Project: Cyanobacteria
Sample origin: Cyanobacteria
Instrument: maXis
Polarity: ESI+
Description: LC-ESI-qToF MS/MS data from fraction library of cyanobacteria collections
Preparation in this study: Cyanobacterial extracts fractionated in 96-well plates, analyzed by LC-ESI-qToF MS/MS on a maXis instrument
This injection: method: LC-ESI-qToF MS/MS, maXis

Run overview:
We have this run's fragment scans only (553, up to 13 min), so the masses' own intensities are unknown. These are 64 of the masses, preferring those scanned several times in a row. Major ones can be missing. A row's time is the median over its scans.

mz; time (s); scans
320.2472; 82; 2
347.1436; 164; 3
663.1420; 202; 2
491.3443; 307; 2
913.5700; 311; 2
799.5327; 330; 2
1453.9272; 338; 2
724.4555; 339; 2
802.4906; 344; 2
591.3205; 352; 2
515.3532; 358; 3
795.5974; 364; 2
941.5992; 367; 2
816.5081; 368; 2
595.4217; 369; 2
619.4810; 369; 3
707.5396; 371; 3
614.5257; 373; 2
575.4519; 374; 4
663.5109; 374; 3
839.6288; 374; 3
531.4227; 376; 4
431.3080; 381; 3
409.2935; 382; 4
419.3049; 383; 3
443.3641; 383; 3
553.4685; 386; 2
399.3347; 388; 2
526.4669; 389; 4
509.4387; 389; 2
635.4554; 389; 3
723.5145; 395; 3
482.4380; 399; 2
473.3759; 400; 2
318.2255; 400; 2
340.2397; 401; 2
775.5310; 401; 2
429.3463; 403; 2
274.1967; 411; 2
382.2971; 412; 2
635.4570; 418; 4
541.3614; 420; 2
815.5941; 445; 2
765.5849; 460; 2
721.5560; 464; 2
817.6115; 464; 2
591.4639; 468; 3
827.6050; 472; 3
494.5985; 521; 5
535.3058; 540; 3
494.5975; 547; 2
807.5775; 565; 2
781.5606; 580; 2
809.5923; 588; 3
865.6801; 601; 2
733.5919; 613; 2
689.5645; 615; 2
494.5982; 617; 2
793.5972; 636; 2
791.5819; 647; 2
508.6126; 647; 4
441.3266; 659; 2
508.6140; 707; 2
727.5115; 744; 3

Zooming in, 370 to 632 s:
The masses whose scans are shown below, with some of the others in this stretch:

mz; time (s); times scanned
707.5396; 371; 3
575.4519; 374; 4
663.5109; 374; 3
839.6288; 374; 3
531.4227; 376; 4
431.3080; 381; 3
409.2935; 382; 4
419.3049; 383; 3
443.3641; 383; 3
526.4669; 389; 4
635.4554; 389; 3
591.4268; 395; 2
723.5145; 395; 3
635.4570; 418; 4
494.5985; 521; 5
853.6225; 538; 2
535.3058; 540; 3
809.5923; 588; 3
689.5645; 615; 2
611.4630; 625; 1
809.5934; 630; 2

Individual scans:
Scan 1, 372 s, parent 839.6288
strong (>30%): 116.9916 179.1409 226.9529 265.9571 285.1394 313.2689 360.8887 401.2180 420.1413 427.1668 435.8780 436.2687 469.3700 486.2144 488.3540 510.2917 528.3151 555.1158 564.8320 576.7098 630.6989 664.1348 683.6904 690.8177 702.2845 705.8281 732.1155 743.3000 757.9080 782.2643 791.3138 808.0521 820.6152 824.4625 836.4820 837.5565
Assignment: Tentatively the lipid PE 42:5 (C47H84NO8P, [M+NH4]+).

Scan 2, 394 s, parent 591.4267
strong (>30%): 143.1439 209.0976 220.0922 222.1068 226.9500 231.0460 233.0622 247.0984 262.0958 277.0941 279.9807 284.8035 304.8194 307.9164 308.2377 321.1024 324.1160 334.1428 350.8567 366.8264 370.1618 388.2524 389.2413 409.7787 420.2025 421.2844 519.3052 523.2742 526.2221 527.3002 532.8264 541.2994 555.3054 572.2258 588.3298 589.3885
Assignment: The ion is C35H59O7+. This scan alone may not settle the call.

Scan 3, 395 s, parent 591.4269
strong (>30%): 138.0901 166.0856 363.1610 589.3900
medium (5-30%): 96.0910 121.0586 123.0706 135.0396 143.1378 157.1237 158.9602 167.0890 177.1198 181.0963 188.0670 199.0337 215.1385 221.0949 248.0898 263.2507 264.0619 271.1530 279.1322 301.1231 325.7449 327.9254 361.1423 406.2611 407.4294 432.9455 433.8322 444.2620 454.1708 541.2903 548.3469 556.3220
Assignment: The ion is C35H59O7+. This scan alone may not settle the call.

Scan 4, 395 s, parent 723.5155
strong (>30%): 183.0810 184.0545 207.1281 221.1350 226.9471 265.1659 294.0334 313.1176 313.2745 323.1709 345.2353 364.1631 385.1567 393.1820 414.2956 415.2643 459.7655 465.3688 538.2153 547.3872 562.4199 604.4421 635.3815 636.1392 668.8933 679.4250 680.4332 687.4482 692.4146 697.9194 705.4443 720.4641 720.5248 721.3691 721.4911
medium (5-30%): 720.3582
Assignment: Tentative composition C38H76O10P+.

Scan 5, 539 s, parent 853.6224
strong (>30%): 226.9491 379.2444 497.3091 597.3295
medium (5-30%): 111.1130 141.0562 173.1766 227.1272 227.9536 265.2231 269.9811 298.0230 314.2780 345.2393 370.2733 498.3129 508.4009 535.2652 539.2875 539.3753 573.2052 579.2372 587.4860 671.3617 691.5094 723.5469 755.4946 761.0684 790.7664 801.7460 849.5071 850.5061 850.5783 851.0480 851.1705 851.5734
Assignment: Tentative composition C54H84NaO6+. What was isolated is the M+2 isotope of that ion.

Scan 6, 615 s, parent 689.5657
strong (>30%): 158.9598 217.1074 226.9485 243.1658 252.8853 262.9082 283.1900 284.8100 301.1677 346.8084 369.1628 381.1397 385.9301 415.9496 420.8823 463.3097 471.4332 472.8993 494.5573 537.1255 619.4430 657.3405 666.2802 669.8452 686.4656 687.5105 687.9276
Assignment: Tentative composition C41H78NaO6+. Another ion of the same compound would help confirm this.

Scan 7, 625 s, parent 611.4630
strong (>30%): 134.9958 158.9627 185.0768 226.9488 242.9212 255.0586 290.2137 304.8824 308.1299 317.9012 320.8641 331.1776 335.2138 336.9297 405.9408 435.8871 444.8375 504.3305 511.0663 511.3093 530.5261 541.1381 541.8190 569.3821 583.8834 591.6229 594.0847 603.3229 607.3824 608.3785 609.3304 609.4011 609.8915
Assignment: Tentative composition C39H63O5+. This scan alone may not settle the call.

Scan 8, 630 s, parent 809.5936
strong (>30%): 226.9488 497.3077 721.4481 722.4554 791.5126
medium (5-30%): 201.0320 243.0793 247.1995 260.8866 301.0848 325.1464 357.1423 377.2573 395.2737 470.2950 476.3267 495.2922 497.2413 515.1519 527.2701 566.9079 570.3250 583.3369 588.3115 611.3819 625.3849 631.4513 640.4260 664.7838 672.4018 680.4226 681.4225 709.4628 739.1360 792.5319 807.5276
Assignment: Tentative composition C50H81O8+. Another ion of the same compound would help confirm this. Some main peaks are unassigned, so the spectrum may be mixed.

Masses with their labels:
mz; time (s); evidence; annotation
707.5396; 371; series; probably a PEG-type polymer or detergent, in a series with steps of C2H4O
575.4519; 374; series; probably a PEG-type polymer or detergent, in a series with steps of C2H4O
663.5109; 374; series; probably a PEG-type polymer or detergent, in a series with steps of C2H4O
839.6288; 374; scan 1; tentatively PE 42:5, C47H84NO8P [M+NH4]+
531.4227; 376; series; probably a PEG-type polymer or detergent, in a series with steps of C2H4O
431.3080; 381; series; probably a PEG-type polymer or detergent, in a series with steps of C2H4O
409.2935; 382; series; probably a PEG-type polymer or detergent, in a series with steps of C2H4O
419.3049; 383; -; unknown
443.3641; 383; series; probably a PEG-type polymer or detergent, in a series with steps of C2H4O
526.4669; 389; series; probably a PEG-type polymer or detergent, in a series with steps of C2H4O
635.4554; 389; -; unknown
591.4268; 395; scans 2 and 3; probably C35H59O7+
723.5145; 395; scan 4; tentatively C38H76O10P+
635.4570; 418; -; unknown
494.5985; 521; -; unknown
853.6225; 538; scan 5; perhaps an isotope peak of C54H84NaO6+
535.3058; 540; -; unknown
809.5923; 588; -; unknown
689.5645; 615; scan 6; tentatively C41H78NaO6+
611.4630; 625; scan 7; tentatively C39H63O5+
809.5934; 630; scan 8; tentatively C50H81O8+ (the spectrum may be mixed)